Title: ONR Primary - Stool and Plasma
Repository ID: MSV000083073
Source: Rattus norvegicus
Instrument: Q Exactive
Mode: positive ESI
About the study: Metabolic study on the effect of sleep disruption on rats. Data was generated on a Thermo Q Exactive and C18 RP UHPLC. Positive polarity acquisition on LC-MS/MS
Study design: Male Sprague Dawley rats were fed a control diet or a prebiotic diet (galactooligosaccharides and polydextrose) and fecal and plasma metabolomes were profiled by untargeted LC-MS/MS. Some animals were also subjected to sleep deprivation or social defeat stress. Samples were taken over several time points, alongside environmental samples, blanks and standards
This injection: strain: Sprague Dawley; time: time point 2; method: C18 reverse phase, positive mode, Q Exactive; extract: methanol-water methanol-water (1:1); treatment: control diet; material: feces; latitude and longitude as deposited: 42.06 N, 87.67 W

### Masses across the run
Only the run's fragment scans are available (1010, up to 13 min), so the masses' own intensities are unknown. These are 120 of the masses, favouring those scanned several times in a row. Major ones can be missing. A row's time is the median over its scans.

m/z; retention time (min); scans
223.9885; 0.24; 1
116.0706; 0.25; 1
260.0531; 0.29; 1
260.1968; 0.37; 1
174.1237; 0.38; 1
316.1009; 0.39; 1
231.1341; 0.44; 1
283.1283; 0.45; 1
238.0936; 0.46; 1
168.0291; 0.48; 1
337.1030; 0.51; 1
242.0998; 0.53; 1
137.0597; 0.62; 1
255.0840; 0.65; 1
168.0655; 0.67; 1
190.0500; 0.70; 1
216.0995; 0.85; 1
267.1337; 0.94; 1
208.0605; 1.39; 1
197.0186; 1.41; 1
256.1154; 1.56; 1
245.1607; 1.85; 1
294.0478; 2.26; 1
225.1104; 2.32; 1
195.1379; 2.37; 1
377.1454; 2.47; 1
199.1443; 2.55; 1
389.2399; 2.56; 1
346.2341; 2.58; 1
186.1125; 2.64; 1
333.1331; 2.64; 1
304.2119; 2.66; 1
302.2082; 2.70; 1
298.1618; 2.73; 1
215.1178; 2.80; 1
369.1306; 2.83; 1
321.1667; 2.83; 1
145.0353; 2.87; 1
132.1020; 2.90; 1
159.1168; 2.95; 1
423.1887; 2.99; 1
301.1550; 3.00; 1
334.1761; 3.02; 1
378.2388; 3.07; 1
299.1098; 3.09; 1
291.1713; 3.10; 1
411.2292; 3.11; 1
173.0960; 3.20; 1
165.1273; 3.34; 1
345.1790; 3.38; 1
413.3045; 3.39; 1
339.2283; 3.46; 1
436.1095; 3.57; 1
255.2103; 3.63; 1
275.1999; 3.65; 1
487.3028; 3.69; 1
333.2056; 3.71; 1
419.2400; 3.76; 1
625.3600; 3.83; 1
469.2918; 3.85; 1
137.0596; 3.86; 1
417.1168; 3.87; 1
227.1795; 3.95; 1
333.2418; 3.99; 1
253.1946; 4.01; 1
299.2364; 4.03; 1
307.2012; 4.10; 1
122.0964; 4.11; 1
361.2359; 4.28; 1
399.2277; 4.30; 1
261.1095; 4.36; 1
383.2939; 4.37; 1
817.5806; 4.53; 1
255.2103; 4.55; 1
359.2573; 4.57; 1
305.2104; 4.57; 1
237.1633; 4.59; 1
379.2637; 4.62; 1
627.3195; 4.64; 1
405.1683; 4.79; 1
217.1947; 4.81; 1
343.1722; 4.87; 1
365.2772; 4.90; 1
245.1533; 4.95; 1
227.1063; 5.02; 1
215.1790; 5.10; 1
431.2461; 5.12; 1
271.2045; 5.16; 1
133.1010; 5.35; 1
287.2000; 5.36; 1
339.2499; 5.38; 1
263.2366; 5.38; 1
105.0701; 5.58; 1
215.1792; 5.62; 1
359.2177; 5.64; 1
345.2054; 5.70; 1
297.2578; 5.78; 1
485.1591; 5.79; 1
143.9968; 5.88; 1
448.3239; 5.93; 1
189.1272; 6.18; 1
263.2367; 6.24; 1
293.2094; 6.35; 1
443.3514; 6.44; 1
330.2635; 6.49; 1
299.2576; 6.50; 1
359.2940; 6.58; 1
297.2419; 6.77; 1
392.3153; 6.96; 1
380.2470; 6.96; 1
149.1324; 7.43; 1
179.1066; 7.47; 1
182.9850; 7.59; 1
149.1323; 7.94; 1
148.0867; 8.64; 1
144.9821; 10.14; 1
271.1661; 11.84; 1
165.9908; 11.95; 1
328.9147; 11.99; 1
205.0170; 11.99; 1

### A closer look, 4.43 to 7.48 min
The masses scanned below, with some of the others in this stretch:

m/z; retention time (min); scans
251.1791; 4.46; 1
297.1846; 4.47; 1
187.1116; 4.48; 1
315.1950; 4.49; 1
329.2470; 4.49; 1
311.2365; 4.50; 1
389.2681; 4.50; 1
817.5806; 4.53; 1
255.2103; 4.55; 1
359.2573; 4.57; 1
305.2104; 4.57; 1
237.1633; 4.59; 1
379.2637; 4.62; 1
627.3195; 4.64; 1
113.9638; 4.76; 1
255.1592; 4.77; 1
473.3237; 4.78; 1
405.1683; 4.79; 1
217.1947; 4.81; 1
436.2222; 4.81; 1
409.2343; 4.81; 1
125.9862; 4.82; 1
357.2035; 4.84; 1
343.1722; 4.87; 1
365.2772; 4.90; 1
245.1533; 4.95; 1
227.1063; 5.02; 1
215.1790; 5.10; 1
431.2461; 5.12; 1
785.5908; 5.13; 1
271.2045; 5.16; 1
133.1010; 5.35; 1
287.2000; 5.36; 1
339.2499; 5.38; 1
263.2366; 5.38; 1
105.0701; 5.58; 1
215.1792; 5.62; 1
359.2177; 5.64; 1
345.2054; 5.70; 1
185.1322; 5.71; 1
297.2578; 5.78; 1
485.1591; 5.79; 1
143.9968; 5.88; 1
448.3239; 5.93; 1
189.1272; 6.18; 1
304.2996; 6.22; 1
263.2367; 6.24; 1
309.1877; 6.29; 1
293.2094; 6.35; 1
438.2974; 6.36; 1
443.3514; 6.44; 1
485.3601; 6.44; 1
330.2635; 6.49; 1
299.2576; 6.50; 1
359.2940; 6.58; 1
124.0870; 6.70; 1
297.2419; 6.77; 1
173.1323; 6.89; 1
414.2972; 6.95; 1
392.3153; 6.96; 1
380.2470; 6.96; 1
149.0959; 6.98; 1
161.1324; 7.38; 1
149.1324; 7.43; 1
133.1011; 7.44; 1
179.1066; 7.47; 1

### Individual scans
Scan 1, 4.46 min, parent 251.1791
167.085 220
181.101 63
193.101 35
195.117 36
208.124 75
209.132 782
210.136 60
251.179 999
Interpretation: Ion formula C19H23+; adduct and structure open. Confidence 1.00.
Peaks:
- 167.085 = C13H11+ loss of C6H12
- 181.101 = C14H13+ loss of C5H10
- 193.101 = C15H13+ loss of C4H10
- 195.117 = C15H15+ loss of C4H8
- 209.132 = C16H17+ loss of C3H6
- 251.179 = precursor

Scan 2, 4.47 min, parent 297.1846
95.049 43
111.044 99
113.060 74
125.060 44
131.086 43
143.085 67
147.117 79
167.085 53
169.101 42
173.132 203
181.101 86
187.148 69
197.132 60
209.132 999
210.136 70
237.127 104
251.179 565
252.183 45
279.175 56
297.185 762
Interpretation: Ion formula C20H25O2+; adduct and structure open. Confidence 1.00.
Peaks:
- 95.049 = C6H7O+
- 111.044 = C6H7O2+
- 113.060 = C6H9O2+
- 125.060 = C7H9O2+
- 131.086 = C10H11+
- 143.085 = C11H11+
- 147.117 = C11H15+
- 167.085 = C13H11+
- 169.101 = C13H13+
- 173.132 = C13H17+
- 181.101 = C14H13+
- 187.148 = C14H19+
- 197.132 = C15H17+
- 209.132 = C16H17+ loss of C4H8O2
- 237.127 = C17H17O+ loss of C3H8O
- 251.179 = C19H23+ loss of CH2O2
- 279.175 = C20H23O+ loss of H2O
- 297.185 = precursor

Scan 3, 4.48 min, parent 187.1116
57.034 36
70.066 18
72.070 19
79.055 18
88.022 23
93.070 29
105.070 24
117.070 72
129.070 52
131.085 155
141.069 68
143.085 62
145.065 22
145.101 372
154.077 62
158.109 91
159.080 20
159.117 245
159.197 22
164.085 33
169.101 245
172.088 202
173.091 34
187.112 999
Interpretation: Ion formula C13H15O+; adduct and structure open. Confidence 0.99.
Peaks:
- 57.034 = C3H5O+
- 79.055 = C6H7+
- 93.070 = C7H9+ loss of C6H6O
- 105.070 = C8H9+ loss of C5H6O
- 117.070 = C9H9+ loss of C4H6O
- 129.070 = C10H9+ loss of C3H6O
- 131.085 = C10H11+ loss of C3H4O
- 141.069 = C11H9+ loss of C2H6O
- 143.085 = C11H11+ loss of C2H4O
- 145.065 = C10H9O+ loss of C3H6
- 145.101 = C11H13+ loss of C2H2O
- 154.077 = C12H10+•
- 158.109 = C12H14+•
- 159.080 = C11H11O+ loss of C2H4
- 159.117 = C12H15+ loss of CO
- 169.101 = C13H13+ loss of H2O
- 172.088 = C12H12O+•
- 187.112 = precursor

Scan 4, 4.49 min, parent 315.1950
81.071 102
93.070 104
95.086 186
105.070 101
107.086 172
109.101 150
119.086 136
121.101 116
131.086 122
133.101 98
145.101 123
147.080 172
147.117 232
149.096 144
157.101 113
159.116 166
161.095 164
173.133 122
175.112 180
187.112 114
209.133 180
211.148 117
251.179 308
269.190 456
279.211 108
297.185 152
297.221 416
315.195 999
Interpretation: Ion formula C20H27O3+; adduct and structure open. Confidence 1.00.
Peaks:
- 81.071 = C6H9+
- 93.070 = C7H9+
- 95.086 = C7H11+
- 105.070 = C8H9+
- 107.086 = C8H11+
- 109.101 = C8H13+
- 119.086 = C9H11+
- 121.101 = C9H13+
- 131.086 = C10H11+
- 133.101 = C10H13+
- 145.101 = C11H13+
- 147.080 = C10H11O+
- 147.117 = C11H15+
- 149.096 = C10H13O+
- 157.101 = C12H13+
- 159.116 = C12H15+
- 161.095 = C11H13O+
- 173.133 = C13H17+
- 175.112 = C12H15O+
- 187.112 = C13H15O+
- 209.133 = C16H17+
- 211.148 = C16H19+
- 251.179 = C19H23+ loss of CH2O2 + H2O
- 269.190 = C19H25O+ loss of CH2O2
- 297.185 = C20H25O2+ loss of H2O
- 315.195 = precursor
Possible structures (probability):
- 0.08 CC(C)(O)c1ccc2c(c1)C(O)CC1C(C)(C(=O)O)CCCC21C as [M+H-H2O]+
- 0.05 CC(C)c1ccc2c(c1)C(=O)CC1C(C)(C(=O)O)CCCC21C as [M+H]+
- 0.05 CC(C)c1ccc2c(c1)C(OO)CC1C(C)(C(=O)O)CCCC21C as [M+H-H2O]+
- 0.82 none of these

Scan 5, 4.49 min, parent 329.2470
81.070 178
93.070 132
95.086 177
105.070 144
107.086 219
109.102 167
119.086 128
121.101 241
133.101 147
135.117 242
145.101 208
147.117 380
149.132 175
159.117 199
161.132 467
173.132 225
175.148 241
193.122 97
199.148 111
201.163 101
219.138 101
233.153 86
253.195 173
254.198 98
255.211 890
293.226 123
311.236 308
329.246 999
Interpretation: Ion formula C22H33O2+; adduct and structure open. Confidence 1.00. Class: Steroids and steroid derivatives. Possibly formed in the source.
Peaks:
- 81.070 = C6H9+
- 93.070 = C7H9+
- 95.086 = C7H11+
- 105.070 = C8H9+
- 107.086 = C8H11+
- 109.102 = C8H13+
- 119.086 = C9H11+
- 121.101 = C9H13+
- 133.101 = C10H13+
- 135.117 = C10H15+
- 145.101 = C11H13+
- 147.117 = C11H15+
- 149.132 = C11H17+
- 159.117 = C12H15+
- 161.132 = C12H17+
- 173.132 = C13H17+
- 175.148 = C13H19+
- 193.122 = C12H17O2+
- 199.148 = C15H19+
- 201.163 = C15H21+
- 219.138 = C14H19O2+
- 253.195 = C19H25+ loss of C3H8O2
- 255.211 = C19H27+ loss of C3H6O2
- 293.226 = C22H29+ loss of 2 H2O
- 311.236 = C22H31O+ loss of H2O
- 329.246 = precursor

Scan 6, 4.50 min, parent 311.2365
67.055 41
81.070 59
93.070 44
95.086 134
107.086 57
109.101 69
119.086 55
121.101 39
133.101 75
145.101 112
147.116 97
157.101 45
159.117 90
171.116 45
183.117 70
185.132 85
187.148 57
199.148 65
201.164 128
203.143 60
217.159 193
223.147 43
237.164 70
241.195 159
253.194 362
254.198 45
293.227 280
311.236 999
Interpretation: Ion formula C22H31O+; adduct and structure open. Confidence 0.99.
Peaks:
- 67.055 = C5H7+
- 81.070 = C6H9+
- 93.070 = C7H9+
- 95.086 = C7H11+
- 107.086 = C8H11+
- 109.101 = C8H13+
- 119.086 = C9H11+
- 121.101 = C9H13+
- 133.101 = C10H13+
- 145.101 = C11H13+
- 147.116 = C11H15+
- 157.101 = C12H13+
- 159.117 = C12H15+
- 171.116 = C13H15+
- 183.117 = C14H15+
- 185.132 = C14H17+
- 187.148 = C14H19+
- 199.148 = C15H19+
- 201.164 = C15H21+
- 203.143 = C14H19O+
- 217.159 = C15H21O+ loss of C7H10
- 237.164 = C18H21+ loss of C4H10O
- 241.195 = C18H25+ loss of C4H6O
- 253.194 = C19H25+ loss of C3H6O
- 293.227 = C22H29+ loss of H2O
- 311.236 = precursor
Possible structures for C22H32O2 [M+H-H2O]+ (probability):
- 0.30 CC(C=O)C1CCC2C3=CC=C4CC(O)CCC4(C)C3CCC21C
- 0.03 CC#CC1(O)CCC2C3CCC4CC(=O)CCC4(C)C3CCC21C
- 0.67 none of these

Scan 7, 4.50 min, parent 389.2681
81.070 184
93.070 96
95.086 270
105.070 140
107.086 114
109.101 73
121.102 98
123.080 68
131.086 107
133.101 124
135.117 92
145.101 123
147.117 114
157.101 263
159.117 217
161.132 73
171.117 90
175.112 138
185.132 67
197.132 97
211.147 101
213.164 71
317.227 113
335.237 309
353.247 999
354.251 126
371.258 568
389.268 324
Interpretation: Ion formula C24H37O4+; adduct and structure open. Confidence 1.00. Class: Steroids and steroid derivatives.
Peaks:
- 81.070 = C6H9+
- 93.070 = C7H9+
- 95.086 = C7H11+
- 105.070 = C8H9+
- 107.086 = C8H11+
- 109.101 = C8H13+
- 121.102 = C9H13+
- 123.080 = C8H11O+
- 131.086 = C10H11+
- 133.101 = C10H13+
- 135.117 = C10H15+
- 145.101 = C11H13+
- 147.117 = C11H15+
- 157.101 = C12H13+
- 159.117 = C12H15+
- 161.132 = C12H17+
- 171.117 = C13H15+
- 175.112 = C12H15O+
- 185.132 = C14H17+
- 197.132 = C15H17+
- 211.147 = C16H19+
- 213.164 = C16H21+
- 317.227 = C24H29+
- 335.237 = C24H31O+ loss of 3 H2O
- 353.247 = C24H33O2+ loss of 2 H2O
- 371.258 = C24H35O3+ loss of H2O
- 389.268 = precursor

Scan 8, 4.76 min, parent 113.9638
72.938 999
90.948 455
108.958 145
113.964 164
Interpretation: Likely iron adduct ion: FeC2H4NO+. Confidence 0.97.

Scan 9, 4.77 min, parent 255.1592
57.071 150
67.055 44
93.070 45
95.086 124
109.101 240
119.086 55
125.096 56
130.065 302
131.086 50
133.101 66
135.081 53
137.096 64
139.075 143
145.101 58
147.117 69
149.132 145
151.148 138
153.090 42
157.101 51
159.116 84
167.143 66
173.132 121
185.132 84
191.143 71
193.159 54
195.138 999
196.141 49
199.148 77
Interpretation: Ion C14H23O4+, likely [M+H]+ of C14H22O4; structure open. A better scan would help confirm this. Confidence 0.81.
Peaks:
- 57.071 = C4H9+
- 67.055 = C5H7+
- 93.070 = C7H9+
- 95.086 = C7H11+
- 109.101 = C8H13+
- 119.086 = C9H11+
- 125.096 = C8H13O+
- 131.086 = C10H11+
- 133.101 = C10H13+
- 135.081 = C9H11O+
- 137.096 = C9H13O+
- 139.075 = C8H11O2+
- 145.101 = C11H13+
- 147.117 = C11H15+
- 149.132 = C11H17+
- 151.148 = C11H19+
- 153.090 = C9H13O2+
- 157.101 = C12H13+
- 159.116 = C12H15+
- 167.143 = C11H19O+ loss of C3H4O3
- 173.132 = C13H17+
- 191.143 = C13H19O+ loss of CH2O2 + H2O
- 193.159 = C13H21O+ loss of CH2O3
- 195.138 = C12H19O2+ loss of C2H4O2

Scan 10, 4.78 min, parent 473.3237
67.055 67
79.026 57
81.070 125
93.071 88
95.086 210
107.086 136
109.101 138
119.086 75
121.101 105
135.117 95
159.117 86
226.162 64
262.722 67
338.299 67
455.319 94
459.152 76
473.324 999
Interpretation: Best ion formula, uncertain: C29H45O5+. A better scan would help confirm this. Confidence 0.85.
Peaks:
- 67.055 = C5H7+
- 81.070 = C6H9+
- 93.071 = C7H9+
- 95.086 = C7H11+
- 107.086 = C8H11+
- 109.101 = C8H13+
- 119.086 = C9H11+
- 121.101 = C9H13+
- 135.117 = C10H15+
- 159.117 = C12H15+
- 473.324 = precursor

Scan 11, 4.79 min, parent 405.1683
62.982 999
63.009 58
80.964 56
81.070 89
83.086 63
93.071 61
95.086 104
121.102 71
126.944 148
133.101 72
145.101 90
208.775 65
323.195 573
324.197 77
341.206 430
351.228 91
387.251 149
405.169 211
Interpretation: Best ion formula, uncertain: C25H25O5+. This spectrum alone may not be enough to confirm it. Much of the strong signal is not assigned to this ion.

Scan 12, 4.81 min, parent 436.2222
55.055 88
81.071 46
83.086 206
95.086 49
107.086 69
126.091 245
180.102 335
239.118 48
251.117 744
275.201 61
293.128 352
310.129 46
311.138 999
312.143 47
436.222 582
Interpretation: Candidate ion formulas, none certain: C25H30N3O4+ 0.65. The first would be C25H29N3O4 as [M+H]+. Under C25H30N3O4+: fragment formulas: 311.138 C18H19N2O3+, 293.128 C18H17N2O2+, 251.117 C16H15N2O+, 239.118 C15H15N2O+, 180.102 C10H14NO2+, 126.091 C7H12NO+, 107.086 C8H11+, 95.086 C7H11+, 83.086 C6H11+, 81.071 C6H9+, 55.055 C4H7+.

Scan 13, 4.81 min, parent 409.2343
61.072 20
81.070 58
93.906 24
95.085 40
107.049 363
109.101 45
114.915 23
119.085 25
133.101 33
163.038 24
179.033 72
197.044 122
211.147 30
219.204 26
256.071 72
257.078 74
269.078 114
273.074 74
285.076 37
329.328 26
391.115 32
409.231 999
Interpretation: Low-mass fragments fit 133.101 C10H13+, 119.085 C9H11+, 109.101 C8H13+, 107.049 C7H7O+, 95.085 C7H11+, 81.070 C6H9+.

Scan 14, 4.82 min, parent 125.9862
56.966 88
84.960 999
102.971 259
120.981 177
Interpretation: Likely calcium adduct ion: CaC3H4NO2+. Confidence 0.65.

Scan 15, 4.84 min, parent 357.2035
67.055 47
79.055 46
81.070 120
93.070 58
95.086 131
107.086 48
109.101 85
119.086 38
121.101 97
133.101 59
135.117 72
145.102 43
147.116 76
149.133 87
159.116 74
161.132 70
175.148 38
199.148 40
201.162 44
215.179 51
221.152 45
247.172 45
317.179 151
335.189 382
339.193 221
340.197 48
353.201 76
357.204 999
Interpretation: Ion C20H30NaO4+, likely [M+Na]+ of C20H30O4; structure open. Confidence 0.88.
Peaks:
- 67.055 = C5H7+
- 79.055 = C6H7+
- 81.070 = C6H9+
- 93.070 = C7H9+
- 95.086 = C7H11+
- 107.086 = C8H11+
- 109.101 = C8H13+
- 119.086 = C9H11+
- 121.101 = C9H13+
- 133.101 = C10H13+
- 135.117 = C10H15+
- 145.102 = C11H13+
- 147.116 = C11H15+
- 149.133 = C11H17+
- 159.116 = C12H15+
- 161.132 = C12H17+
- 175.148 = C13H19+
- 199.148 = C15H19+
- 215.179 = C16H23+
- 221.152 = C12H22NaO2+
- 339.193 = C20H28NaO3+ loss of H2O
- 357.204 = precursor

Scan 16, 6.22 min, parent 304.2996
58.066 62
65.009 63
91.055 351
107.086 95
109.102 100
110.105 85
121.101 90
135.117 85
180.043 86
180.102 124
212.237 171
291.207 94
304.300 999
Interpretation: Ion formula C21H38N+; adduct and structure open. Confidence 1.00. Class: Benzene and substituted derivatives.
Peaks:
- 58.066 = C3H8N+
- 91.055 = C7H7+
- 107.086 = C8H11+
- 109.102 = C8H13+
- 121.101 = C9H13+
- 135.117 = C10H15+
- 212.237 = C14H30N+ loss of C7H8
- 304.300 = precursor

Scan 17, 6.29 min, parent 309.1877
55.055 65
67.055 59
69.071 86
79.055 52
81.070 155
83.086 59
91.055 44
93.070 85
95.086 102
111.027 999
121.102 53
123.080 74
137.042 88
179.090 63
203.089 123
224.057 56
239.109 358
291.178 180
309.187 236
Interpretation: Level 4: C18H29O2S+.
Peaks:
- 55.055 = C4H7+
- 67.055 = C5H7+
- 69.071 = C5H9+
- 79.055 = C6H7+
- 81.070 = C6H9+
- 83.086 = C6H11+
- 91.055 = C7H7+
- 93.070 = C7H9+
- 95.086 = C7H11+
- 111.027 = C6H7S+
- 121.102 = C9H13+
- 123.080 = C8H11O+
- 137.042 = C8H9S+
- 179.090 = C11H15S+
- 239.109 = C13H19O2S+ loss of C5H10
- 291.178 = C18H27OS+ loss of H2O
- 309.187 = precursor

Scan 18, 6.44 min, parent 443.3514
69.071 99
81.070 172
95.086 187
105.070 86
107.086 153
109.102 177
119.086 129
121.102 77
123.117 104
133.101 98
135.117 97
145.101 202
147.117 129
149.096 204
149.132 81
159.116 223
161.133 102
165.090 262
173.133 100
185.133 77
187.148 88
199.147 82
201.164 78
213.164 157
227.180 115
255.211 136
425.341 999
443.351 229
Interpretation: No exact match. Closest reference: 7alpha-Hydroxycholesterol, CC(C)CCCC(C)C1CCC2C3C(O)C=C4CC(O)CCC4(C)C3CCC12C ([M+H-H2O]+ 385.3465), shifted by +58.0055 (+C2H2O2). (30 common, 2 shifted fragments) That gives C29H47O3+. The formula is firmer than the structure.
Peaks:
- 69.071 = C5H9+
- 81.070 = C6H9+
- 95.086 = C7H11+
- 105.070 = C8H9+
- 107.086 = C8H11+
- 109.102 = C8H13+
- 119.086 = C9H11+
- 121.102 = C9H13+
- 123.117 = C9H15+
- 133.101 = C10H13+
- 135.117 = C10H15+
- 145.101 = C11H13+
- 147.117 = C11H15+
- 149.132 = C11H17+
- 159.116 = C12H15+
- 161.133 = C12H17+
- 165.090 = C10H13O2+
- 173.133 = C13H17+
- 185.133 = C14H17+
- 187.148 = C14H19+
- 201.164 = C15H21+
- 213.164 = C16H21+
- 227.180 = C17H23+
- 255.211 = C19H27+
- 425.341 = C29H45O2+ loss of H2O
- 443.351 = precursor

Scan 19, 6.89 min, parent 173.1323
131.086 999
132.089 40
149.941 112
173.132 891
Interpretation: Ion formula C13H17+; adduct and structure open. Confidence 0.91.
Peaks:
- 131.086 = C10H11+ loss of C3H6
- 173.132 = precursor

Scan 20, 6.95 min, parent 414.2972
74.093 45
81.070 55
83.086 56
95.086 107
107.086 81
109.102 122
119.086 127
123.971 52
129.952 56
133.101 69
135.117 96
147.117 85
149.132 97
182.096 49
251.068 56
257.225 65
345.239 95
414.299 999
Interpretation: Ion C24H41NNaO3+, likely [M+Na]+ of C24H41NO3; structure open. Confidence 0.92. Class: Benzene and substituted derivatives. This ion alone may not settle the call.
Peaks:
- 81.070 = C6H9+
- 83.086 = C6H11+
- 95.086 = C7H11+
- 107.086 = C8H11+
- 109.102 = C8H13+
- 119.086 = C9H11+
- 133.101 = C10H13+
- 135.117 = C10H15+
- 147.117 = C11H15+
- 149.132 = C11H17+
- 414.299 = precursor

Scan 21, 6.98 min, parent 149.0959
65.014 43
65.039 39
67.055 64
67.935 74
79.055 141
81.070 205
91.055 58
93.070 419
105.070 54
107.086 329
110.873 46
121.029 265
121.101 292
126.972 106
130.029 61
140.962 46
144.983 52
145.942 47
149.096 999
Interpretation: Ion formula C10H13O+; adduct and structure open. Confidence 1.00.
Peaks:
- 65.039 = C5H5+ loss of C5H8O
- 67.055 = C5H7+ loss of C5H6O
- 79.055 = C6H7+ loss of C4H6O
- 81.070 = C6H9+ loss of C4H4O
- 91.055 = C7H7+ loss of C3H6O
- 93.070 = C7H9+ loss of C3H4O
- 105.070 = C8H9+ loss of C2H4O
- 107.086 = C8H11+ loss of C2H2O
- 121.101 = C9H13+ loss of CO
- 149.096 = precursor

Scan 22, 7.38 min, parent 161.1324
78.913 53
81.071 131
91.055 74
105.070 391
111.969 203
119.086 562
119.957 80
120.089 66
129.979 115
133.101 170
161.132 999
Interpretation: Ion formula C12H17+; adduct and structure open. Confidence 1.00.
Peaks:
- 81.071 = C6H9+ loss of C6H8
- 91.055 = C7H7+ loss of C5H10
- 105.070 = C8H9+ loss of C4H8
- 119.086 = C9H11+ loss of C3H6
- 133.101 = C10H13+ loss of C2H4
- 161.132 = precursor
Possible structures for C12H18O [M+H-H2O]+ (probability):
- 0.11 CC1(C)C2CC=C(C3(O)CC3)C1C2
- 0.08 2-ethenyl-6-ethylidenebicyclo[2.2.2]octan-2-ol, C=CC1(O)CC2CCC1C(=CC)C2
- 0.81 none of these

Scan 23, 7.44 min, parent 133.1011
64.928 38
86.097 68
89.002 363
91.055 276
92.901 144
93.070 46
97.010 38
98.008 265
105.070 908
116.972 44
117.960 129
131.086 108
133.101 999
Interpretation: Ion formula C10H13+; adduct and structure open. Confidence 1.00.
Peaks:
- 91.055 = C7H7+ loss of C3H6
- 93.070 = C7H9+ loss of C3H4
- 105.070 = C8H9+ loss of C2H4
- 133.101 = precursor

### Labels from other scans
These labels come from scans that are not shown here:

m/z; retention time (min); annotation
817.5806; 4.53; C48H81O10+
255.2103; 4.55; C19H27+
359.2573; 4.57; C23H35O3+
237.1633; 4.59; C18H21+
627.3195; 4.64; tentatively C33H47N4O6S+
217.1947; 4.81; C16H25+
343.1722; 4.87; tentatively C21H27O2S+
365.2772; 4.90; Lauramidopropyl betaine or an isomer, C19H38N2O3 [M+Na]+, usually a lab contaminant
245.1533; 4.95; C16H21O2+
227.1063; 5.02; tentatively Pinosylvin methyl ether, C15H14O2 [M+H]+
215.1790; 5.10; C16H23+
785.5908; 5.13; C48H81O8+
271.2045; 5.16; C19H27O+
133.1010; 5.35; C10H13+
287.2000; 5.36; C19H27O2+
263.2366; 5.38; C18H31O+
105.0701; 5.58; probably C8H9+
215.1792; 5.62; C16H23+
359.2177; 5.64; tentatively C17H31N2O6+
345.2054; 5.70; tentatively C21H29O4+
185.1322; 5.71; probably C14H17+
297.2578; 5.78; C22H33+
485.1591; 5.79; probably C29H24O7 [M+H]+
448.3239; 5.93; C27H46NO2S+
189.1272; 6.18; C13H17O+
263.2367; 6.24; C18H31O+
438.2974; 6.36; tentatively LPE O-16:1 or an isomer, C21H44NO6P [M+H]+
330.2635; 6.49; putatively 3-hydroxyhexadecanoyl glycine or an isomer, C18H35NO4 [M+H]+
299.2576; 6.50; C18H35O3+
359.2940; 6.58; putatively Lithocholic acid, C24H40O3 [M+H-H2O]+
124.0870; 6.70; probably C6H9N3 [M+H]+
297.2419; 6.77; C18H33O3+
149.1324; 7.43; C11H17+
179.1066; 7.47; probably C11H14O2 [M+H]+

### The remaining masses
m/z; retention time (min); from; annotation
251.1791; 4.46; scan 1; C19H23+
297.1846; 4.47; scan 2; C20H25O2+
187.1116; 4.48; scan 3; C13H15O+
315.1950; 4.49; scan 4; C20H27O3+
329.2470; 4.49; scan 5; C22H33O2+
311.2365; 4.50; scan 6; C22H31O+
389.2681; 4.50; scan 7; C24H37O4+
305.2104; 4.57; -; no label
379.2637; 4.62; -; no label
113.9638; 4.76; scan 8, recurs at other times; probably an iron adduct ion (perhaps background, or a peak's tail)
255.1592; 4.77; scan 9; probably C14H22O4 [M+H]+
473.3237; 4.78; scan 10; tentatively C29H45O5+
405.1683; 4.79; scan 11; tentatively C25H25O5+ (the spectrum may be mixed)
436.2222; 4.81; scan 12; no label
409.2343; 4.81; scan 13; no label
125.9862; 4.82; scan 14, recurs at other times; probably a calcium adduct ion (perhaps background, or a peak's tail)
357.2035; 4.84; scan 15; probably C20H30O4 [M+Na]+
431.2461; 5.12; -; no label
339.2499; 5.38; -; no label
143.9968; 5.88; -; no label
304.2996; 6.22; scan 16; C21H38N+
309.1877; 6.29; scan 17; C18H29O2S+
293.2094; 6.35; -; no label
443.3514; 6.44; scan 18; C29H47O3+
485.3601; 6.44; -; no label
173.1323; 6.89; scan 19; C13H17+
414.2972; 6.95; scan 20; probably C24H41NO3 [M+Na]+
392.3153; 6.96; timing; probably [M+H]+ of the molecule that gives 414.2972 (C24H41NO3)
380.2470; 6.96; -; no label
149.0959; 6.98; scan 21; C10H13O+
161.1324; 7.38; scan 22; C12H17+
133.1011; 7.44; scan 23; C10H13+

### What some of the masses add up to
- At 6.95 min, 2 masses probably come from one molecule, C24H41NO3: 414.2972 [M+Na]+ and 392.3153 [M+H]+.